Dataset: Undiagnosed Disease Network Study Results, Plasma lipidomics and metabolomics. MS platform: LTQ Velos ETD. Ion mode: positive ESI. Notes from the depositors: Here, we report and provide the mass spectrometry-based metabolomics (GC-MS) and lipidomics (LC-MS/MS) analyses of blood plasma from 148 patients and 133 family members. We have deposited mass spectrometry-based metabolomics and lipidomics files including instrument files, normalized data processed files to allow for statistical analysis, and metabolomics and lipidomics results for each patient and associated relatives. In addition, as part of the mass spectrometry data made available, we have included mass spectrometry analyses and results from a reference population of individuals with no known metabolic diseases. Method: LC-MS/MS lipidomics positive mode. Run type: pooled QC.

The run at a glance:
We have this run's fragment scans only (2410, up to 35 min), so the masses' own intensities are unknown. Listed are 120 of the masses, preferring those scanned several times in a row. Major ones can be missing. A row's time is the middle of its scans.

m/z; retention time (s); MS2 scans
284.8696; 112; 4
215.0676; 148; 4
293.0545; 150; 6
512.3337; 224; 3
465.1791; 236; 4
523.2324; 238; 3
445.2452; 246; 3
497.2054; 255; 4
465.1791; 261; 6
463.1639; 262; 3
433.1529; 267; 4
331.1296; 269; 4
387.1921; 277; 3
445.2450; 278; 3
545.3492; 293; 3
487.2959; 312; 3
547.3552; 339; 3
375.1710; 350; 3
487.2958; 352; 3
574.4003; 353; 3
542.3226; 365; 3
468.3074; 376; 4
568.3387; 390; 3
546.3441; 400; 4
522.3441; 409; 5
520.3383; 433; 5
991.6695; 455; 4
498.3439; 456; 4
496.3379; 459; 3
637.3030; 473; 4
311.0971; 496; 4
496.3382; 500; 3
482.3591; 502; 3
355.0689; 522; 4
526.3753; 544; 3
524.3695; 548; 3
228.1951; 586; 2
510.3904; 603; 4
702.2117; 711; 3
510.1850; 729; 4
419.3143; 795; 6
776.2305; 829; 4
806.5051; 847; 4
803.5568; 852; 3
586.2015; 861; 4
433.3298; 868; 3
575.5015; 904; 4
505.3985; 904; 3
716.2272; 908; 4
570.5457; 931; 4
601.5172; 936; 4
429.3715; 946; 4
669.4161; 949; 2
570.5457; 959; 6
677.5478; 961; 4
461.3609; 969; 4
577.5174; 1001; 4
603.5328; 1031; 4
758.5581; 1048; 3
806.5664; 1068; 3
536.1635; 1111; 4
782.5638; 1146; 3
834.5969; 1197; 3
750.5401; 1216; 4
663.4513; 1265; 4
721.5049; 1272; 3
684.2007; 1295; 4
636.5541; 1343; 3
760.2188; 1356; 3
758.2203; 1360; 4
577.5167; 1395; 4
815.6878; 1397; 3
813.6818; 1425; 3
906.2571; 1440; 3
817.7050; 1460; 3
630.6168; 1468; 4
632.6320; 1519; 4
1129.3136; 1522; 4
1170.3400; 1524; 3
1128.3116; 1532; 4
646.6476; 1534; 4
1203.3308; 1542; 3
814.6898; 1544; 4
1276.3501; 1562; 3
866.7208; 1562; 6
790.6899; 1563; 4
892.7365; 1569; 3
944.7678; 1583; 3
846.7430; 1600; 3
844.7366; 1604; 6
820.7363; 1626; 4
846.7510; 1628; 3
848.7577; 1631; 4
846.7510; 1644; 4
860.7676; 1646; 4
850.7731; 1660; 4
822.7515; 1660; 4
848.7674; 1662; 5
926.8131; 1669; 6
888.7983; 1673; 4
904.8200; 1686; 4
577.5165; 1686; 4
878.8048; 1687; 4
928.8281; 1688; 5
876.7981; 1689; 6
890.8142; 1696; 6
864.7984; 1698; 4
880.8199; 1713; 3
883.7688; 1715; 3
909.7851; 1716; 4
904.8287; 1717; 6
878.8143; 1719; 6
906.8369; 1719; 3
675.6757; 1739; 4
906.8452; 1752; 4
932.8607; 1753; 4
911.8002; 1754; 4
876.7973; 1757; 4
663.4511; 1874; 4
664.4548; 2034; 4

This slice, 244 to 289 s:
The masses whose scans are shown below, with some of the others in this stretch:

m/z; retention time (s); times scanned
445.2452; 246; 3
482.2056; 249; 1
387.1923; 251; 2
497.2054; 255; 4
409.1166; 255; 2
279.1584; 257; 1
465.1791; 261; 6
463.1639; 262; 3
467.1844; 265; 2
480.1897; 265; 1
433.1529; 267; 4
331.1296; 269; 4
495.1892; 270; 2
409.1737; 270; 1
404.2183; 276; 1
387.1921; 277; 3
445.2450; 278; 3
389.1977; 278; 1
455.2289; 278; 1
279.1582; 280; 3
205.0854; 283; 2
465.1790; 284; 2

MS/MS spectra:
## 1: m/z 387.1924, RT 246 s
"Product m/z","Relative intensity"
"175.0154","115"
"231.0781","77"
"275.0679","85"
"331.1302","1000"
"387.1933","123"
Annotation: Tentative formulas, best first: C19H32O6P+ 0.21. Losses from the precursor: C4H8 to 331.1302.

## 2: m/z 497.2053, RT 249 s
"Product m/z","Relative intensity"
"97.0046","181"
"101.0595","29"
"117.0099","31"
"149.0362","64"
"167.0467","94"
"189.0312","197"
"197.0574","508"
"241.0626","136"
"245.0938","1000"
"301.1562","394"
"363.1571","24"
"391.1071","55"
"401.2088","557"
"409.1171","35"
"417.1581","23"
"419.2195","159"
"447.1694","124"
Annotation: Tentative composition C21H39O9P2+.
Fragment ions: 97.0046: CH6O3P+ | 149.0362: C5H10O3P+ | 167.0467: C5H12O4P+ | 189.0312: C7H10O4P+ | 197.0574: C6H14O5P+ | 241.0626: C11H14O4P+ | 245.0938: C11H18O4P+ | 301.1562: C15H26O4P+ | 401.2088: C20H34O6P+ loss of CH5O3P | 447.1694: C20H33O7P2+

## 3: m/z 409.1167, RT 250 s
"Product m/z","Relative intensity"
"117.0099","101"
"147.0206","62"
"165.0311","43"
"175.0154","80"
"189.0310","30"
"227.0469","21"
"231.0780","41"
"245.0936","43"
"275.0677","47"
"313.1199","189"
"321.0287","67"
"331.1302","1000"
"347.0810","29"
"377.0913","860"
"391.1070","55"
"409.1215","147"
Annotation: Likely metal adduct ion.

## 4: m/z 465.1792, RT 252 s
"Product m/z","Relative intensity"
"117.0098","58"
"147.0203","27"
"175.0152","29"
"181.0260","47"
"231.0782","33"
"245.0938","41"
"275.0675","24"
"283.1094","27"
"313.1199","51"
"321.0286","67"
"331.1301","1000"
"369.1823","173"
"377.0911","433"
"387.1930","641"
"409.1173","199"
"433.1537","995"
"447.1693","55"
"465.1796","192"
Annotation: Tentative formulas, best first: C20H35O8P2+ 0.70. Top candidate: [M+H]+ of C20H34O8P2. If C20H35O8P2+: assigned product ions: 447.1693 C20H33O7P2+, 433.1537 C19H31O7P2+, 409.1173 C16H27O8P2+, 377.0911 C15H23O7P2+, 369.1823 C19H30O5P+, 321.0286 C11H15O7P2+, 313.1199 C15H22O5P+, 245.0938 C11H18O4P+, 181.0260 C5H10O5P+. Losses from the precursor: CH4O to 433.1537, C4H8 to 409.1173.

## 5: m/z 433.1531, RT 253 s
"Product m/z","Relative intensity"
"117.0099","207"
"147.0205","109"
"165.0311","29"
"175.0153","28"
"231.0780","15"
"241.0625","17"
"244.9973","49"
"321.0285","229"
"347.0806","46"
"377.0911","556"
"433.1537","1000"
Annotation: Tentative composition C19H31O7P2+.
Candidates for C19H30O7P2 [M+H]+, with the chance of each: CC(C)(C)c1ccc(OP2(=O)OCC3(COP(=O)(O)C3)CO2)c(C(C)(C)C)c1 (in silico), p=0.16 | something else, p=0.84
Fragment ions: 147.0205: C5H8O3P+ | 165.0311: C5H10O4P+ | 175.0153: C6H8O4P+ | 244.9973: C5H11O7P2+ | 321.0285: C11H15O7P2+ | 347.0806: C14H21O6P2+ loss of C5H10O | 377.0911: C15H23O7P2+ loss of C4H8 | 433.1537: precursor

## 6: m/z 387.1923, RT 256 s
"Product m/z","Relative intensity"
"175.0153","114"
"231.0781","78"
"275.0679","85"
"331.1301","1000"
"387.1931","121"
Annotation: Tentative formulas, best first: C19H32O6P+ 0.35. Losses from the precursor: C4H8 to 331.1301.

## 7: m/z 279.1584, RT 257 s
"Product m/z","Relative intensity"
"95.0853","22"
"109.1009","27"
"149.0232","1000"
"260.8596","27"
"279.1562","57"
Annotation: [M+H]+ of C16H22O4; a weak lead is Dibutyl phthalate, CCCCOC(=O)c1ccccc1C(=O)OCCCC or something close to it.
Fragment ions: 149.0232: C8H5O3+ | 279.1562: precursor

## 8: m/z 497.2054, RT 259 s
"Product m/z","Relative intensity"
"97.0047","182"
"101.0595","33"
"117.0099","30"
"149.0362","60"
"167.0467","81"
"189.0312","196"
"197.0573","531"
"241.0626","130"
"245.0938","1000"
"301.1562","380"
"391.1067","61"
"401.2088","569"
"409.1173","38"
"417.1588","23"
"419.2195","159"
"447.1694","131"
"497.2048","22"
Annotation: Tentative composition C21H39O9P2+.
Fragment ions: 97.0047: CH6O3P+ | 149.0362: C5H10O3P+ | 167.0467: C5H12O4P+ | 189.0312: C7H10O4P+ | 197.0573: C6H14O5P+ | 241.0626: C11H14O4P+ | 245.0938: C11H18O4P+ | 301.1562: C15H26O4P+ | 401.2088: C20H34O6P+ loss of CH5O3P | 447.1694: C20H33O7P2+ | 497.2048: precursor

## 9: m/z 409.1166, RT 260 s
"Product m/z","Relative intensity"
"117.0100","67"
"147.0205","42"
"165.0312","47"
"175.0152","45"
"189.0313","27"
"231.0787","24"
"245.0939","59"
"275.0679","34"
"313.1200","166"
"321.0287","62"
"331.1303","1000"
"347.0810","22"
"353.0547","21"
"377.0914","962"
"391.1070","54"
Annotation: Likely metal adduct ion.

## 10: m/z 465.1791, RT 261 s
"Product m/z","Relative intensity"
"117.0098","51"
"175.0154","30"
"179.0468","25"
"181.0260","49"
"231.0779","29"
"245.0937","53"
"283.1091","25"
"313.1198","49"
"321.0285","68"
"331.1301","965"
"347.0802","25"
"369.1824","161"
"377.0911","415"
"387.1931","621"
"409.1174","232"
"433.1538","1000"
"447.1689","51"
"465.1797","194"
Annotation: Tentative formulas, best first: C20H35O8P2+ 0.72. Top candidate: [M+H]+ of C20H34O8P2. If C20H35O8P2+: assigned product ions: 447.1689 C20H33O7P2+, 433.1538 C19H31O7P2+, 409.1174 C16H27O8P2+, 377.0911 C15H23O7P2+, 369.1824 C19H30O5P+, 321.0285 C11H15O7P2+, 313.1198 C15H22O5P+, 245.0937 C11H18O4P+, 181.0260 C5H10O5P+. Losses from the precursor: CH4O to 433.1538, C4H8 to 409.1174.

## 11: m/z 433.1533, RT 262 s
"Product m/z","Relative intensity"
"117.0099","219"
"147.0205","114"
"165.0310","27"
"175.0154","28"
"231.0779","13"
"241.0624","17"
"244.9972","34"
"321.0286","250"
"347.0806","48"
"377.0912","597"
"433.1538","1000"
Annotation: Tentative composition C19H31O7P2+.
Candidates for C19H30O7P2 [M+H]+, with the chance of each: CC(C)(C)c1ccc(OP2(=O)OCC3(COP(=O)(O)C3)CO2)c(C(C)(C)C)c1 (in silico), p=0.16 | something else, p=0.84
Fragment ions: 147.0205: C5H8O3P+ | 165.0310: C5H10O4P+ | 175.0154: C6H8O4P+ | 244.9972: C5H11O7P2+ | 321.0286: C11H15O7P2+ | 347.0806: C14H21O6P2+ loss of C5H10O | 377.0912: C15H23O7P2+ loss of C4H8 | 433.1538: precursor

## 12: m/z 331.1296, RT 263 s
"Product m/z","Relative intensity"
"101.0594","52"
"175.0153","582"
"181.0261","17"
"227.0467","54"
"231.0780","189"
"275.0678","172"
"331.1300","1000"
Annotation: Tentative composition C15H24O6P+.
Candidates for C15H23O6P [M+H]+, with the chance of each: CCCCOP(=O)(OCC1(CO)COC1)Oc1ccccc1 (in silico), p=0.15 | something else, p=0.85
Fragment ions: 101.0594: C5H9O2+ | 175.0153: C6H8O4P+ | 227.0467: C10H12O4P+ | 231.0780: C10H16O4P+ | 275.0678: C11H16O6P+ loss of C4H8 | 331.1300: precursor

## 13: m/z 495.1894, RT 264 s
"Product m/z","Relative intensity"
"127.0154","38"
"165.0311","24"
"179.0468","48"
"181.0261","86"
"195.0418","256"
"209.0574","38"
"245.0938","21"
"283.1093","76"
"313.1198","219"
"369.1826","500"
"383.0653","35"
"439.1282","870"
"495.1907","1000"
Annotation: Tentative formulas, best first: C21H37O9P2+ 0.87. Top candidate: [M+H]+ of C21H36O9P2. If C21H37O9P2+: fragments: 439.1282 C17H29O9P2+, 383.0653 C13H21O9P2+, 369.1826 C19H30O5P+, 313.1198 C15H22O5P+, 283.1093 C14H20O4P+, 209.0574 C7H14O5P+, 195.0418 C6H12O5P+, 181.0261 C5H10O5P+, 179.0468 C6H12O4P+, 127.0154 C2H8O4P+. Losses from the precursor: C4H8 to 439.1282.

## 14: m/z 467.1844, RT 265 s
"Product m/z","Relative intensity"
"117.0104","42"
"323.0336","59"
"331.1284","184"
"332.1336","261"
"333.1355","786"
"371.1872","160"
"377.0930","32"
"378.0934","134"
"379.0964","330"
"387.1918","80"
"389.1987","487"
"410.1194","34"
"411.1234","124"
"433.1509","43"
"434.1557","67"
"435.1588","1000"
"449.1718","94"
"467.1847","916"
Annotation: Losses from the precursor: CH4O to 435.1588, C4H8 to 411.1234.

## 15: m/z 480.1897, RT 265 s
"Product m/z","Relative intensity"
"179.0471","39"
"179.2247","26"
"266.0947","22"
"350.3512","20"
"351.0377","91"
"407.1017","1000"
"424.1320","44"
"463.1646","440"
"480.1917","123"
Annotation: Losses from the precursor: NH3 to 463.1646.

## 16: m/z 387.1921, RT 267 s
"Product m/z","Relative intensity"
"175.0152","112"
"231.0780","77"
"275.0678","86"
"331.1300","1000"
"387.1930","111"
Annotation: Tentative formulas, best first: C19H32O6P+ 0.53. If C19H32O6P+: assigned product ions: 331.1300 C15H24O6P+, 275.0678 C11H16O6P+, 231.0780 C10H16O4P+, 175.0152 C6H8O4P+. Losses from the precursor: C4H8 to 331.1300.

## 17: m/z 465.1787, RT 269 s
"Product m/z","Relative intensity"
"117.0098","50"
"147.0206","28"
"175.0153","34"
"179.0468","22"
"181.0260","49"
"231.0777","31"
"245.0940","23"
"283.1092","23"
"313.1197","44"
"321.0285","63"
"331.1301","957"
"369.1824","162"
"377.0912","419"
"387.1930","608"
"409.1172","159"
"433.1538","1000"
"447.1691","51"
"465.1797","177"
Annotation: Tentative formulas, best first: C20H35O8P2+ 0.81. Top candidate: [M+H]+ of C20H34O8P2. If C20H35O8P2+: assigned product ions: 447.1691 C20H33O7P2+, 433.1538 C19H31O7P2+, 409.1172 C16H27O8P2+, 377.0912 C15H23O7P2+, 369.1824 C19H30O5P+, 321.0285 C11H15O7P2+, 313.1197 C15H22O5P+, 181.0260 C5H10O5P+. Losses from the precursor: CH4O to 433.1538, C4H8 to 409.1172.

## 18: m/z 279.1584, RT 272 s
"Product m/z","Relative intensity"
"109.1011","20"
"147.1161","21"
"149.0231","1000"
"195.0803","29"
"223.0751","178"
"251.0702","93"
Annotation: [M+H]+ of C16H22O4; a weak lead is Dibutyl phthalate, CCCCOC(=O)c1ccccc1C(=O)OCCCC or something close to it.
Fragment ions: 149.0231: C8H5O3+

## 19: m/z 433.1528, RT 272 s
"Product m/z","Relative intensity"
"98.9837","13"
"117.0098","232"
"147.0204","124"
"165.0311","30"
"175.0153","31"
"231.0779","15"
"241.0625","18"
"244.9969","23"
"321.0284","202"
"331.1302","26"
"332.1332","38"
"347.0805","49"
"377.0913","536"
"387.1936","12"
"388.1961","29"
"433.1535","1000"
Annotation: Tentative composition C19H31O7P2+.
Candidates for C19H30O7P2 [M+H]+, with the chance of each: CC(C)(C)c1ccc(OP2(=O)OCC3(COP(=O)(O)C3)CO2)c(C(C)(C)C)c1 (in silico), p=0.16 | something else, p=0.84
Fragment ions: 147.0204: C5H8O3P+ | 165.0311: C5H10O4P+ | 175.0153: C6H8O4P+ | 244.9969: C5H11O7P2+ | 321.0284: C11H15O7P2+ | 347.0805: C14H21O6P2+ loss of C5H10O | 377.0913: C15H23O7P2+ loss of C4H8 | 433.1535: precursor

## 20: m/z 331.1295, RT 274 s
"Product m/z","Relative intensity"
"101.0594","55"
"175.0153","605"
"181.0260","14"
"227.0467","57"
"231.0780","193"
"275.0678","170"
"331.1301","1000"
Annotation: Tentative composition C18H15N6O+. Possibly formed in the source.

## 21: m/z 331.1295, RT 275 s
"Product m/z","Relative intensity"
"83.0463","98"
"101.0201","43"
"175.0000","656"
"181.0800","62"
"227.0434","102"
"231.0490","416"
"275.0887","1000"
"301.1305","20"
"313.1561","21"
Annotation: Tentative composition C18H15N6O+. Possibly formed in the source. Some main peaks are unassigned, so the spectrum may be mixed.

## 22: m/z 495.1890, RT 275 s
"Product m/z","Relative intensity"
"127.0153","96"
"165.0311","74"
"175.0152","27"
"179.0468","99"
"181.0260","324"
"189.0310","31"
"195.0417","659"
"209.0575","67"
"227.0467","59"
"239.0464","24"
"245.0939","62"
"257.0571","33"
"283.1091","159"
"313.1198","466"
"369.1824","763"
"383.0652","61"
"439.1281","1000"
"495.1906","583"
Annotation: Tentative formulas, best first: C21H37O9P2+ 0.75. Top candidate: [M+H]+ of C21H36O9P2. If C21H37O9P2+: fragment formulas: 439.1281 C17H29O9P2+, 383.0652 C13H21O9P2+, 369.1824 C19H30O5P+, 313.1198 C15H22O5P+, 283.1091 C14H20O4P+, 245.0939 C11H18O4P+, 227.0467 C10H12O4P+, 209.0575 C7H14O5P+, 195.0417 C6H12O5P+, 181.0260 C5H10O5P+, 179.0468 C6H12O4P+, 165.0311 C5H10O4P+, 127.0153 C2H8O4P+. Losses from the precursor: C4H8 to 439.1281.

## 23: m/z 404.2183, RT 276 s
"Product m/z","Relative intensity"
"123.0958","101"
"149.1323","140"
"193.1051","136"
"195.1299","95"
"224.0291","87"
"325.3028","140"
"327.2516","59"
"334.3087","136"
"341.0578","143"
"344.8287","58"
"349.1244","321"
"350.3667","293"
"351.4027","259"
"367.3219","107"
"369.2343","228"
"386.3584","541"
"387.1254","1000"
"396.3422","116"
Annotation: Fragments with one fitting formula: 149.1323 C11H17+.

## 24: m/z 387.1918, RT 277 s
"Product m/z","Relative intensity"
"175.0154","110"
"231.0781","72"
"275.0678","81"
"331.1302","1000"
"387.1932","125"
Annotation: Tentative composition C22H23N6O+. Possibly formed in the source.
Fragment ions: 331.1302: C18H15N6O+ loss of C4H8 | 387.1932: precursor

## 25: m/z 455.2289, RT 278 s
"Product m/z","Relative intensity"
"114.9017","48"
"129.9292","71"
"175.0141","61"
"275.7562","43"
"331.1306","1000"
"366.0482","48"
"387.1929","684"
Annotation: C25H27N8O+; most likely C25H26N8O as [M+H]+. No structure assigned.
Fragment ions: 331.1306: C18H15N6O+ | 387.1929: C22H23N6O+ loss of C3H4N2

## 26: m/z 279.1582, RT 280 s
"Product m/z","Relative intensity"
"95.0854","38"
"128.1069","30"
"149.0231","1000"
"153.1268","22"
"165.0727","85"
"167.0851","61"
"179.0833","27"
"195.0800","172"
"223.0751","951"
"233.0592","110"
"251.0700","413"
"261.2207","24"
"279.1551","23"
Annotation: C16H23O4+; most likely C16H22O4 as [M+H]+. No structure assigned.

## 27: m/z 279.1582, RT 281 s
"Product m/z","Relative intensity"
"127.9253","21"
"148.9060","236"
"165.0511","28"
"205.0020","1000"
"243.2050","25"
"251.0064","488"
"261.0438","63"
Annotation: C16H23O4+; most likely C16H22O4 as [M+H]+. No structure assigned. Some main peaks are unassigned, so the spectrum may be mixed.

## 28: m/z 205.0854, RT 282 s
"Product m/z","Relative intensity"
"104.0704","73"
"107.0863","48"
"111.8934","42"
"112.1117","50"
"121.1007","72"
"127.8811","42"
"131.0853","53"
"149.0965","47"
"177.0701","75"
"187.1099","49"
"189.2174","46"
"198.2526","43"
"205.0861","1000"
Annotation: Tentative composition C12H13O3+. This scan alone may not settle the call.

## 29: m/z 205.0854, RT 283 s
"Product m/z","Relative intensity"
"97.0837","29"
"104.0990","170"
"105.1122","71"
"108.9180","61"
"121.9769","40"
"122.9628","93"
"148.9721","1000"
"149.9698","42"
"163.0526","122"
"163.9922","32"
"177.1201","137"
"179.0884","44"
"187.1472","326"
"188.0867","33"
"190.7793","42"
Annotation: Tentative composition C12H13O3+. This scan alone may not settle the call. Some main peaks are unassigned, so the spectrum may be mixed.

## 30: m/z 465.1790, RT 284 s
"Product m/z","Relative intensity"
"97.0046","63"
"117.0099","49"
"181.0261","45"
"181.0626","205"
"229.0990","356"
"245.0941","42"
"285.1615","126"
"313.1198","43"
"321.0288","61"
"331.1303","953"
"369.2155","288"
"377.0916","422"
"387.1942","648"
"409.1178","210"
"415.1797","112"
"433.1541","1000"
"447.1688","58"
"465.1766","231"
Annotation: Losses from the precursor: CH4O to 433.1541, C4H8 to 409.1178.

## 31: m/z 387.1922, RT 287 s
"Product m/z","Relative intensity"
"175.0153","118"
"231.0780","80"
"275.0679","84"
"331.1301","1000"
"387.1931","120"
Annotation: Tentative formulas, best first: C19H32O6P+ 0.44. Losses from the precursor: C4H8 to 331.1301.

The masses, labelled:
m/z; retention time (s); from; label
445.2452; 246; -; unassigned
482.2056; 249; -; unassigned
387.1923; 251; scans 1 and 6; unassigned
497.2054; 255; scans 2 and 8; tentatively C21H39O9P2+
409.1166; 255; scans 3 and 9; probably a metal adduct ion
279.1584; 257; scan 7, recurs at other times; tentatively Dibutyl phthalate or an isomer, C16H22O4 [M+H]+, usually a lab contaminant (perhaps background, or a peak's tail)
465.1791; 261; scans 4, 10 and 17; unassigned
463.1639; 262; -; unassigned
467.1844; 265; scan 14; unassigned
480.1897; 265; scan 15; unassigned
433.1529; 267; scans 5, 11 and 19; tentatively C19H31O7P2+
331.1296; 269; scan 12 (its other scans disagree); tentatively C15H24O6P+
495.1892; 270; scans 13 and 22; unassigned
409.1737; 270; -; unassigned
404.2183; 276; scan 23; unassigned
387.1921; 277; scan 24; tentatively C22H23N6O+
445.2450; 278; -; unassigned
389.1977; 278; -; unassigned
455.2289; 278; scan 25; probably C25H26N8O [M+H]+
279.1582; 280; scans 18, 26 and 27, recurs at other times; tentatively Dibutyl phthalate or an isomer, C16H22O4 [M+H]+, usually a lab contaminant (perhaps background, or a peak's tail)
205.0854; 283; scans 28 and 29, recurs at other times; tentatively C12H13O3+ (perhaps background, or a peak's tail)
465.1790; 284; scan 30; unassigned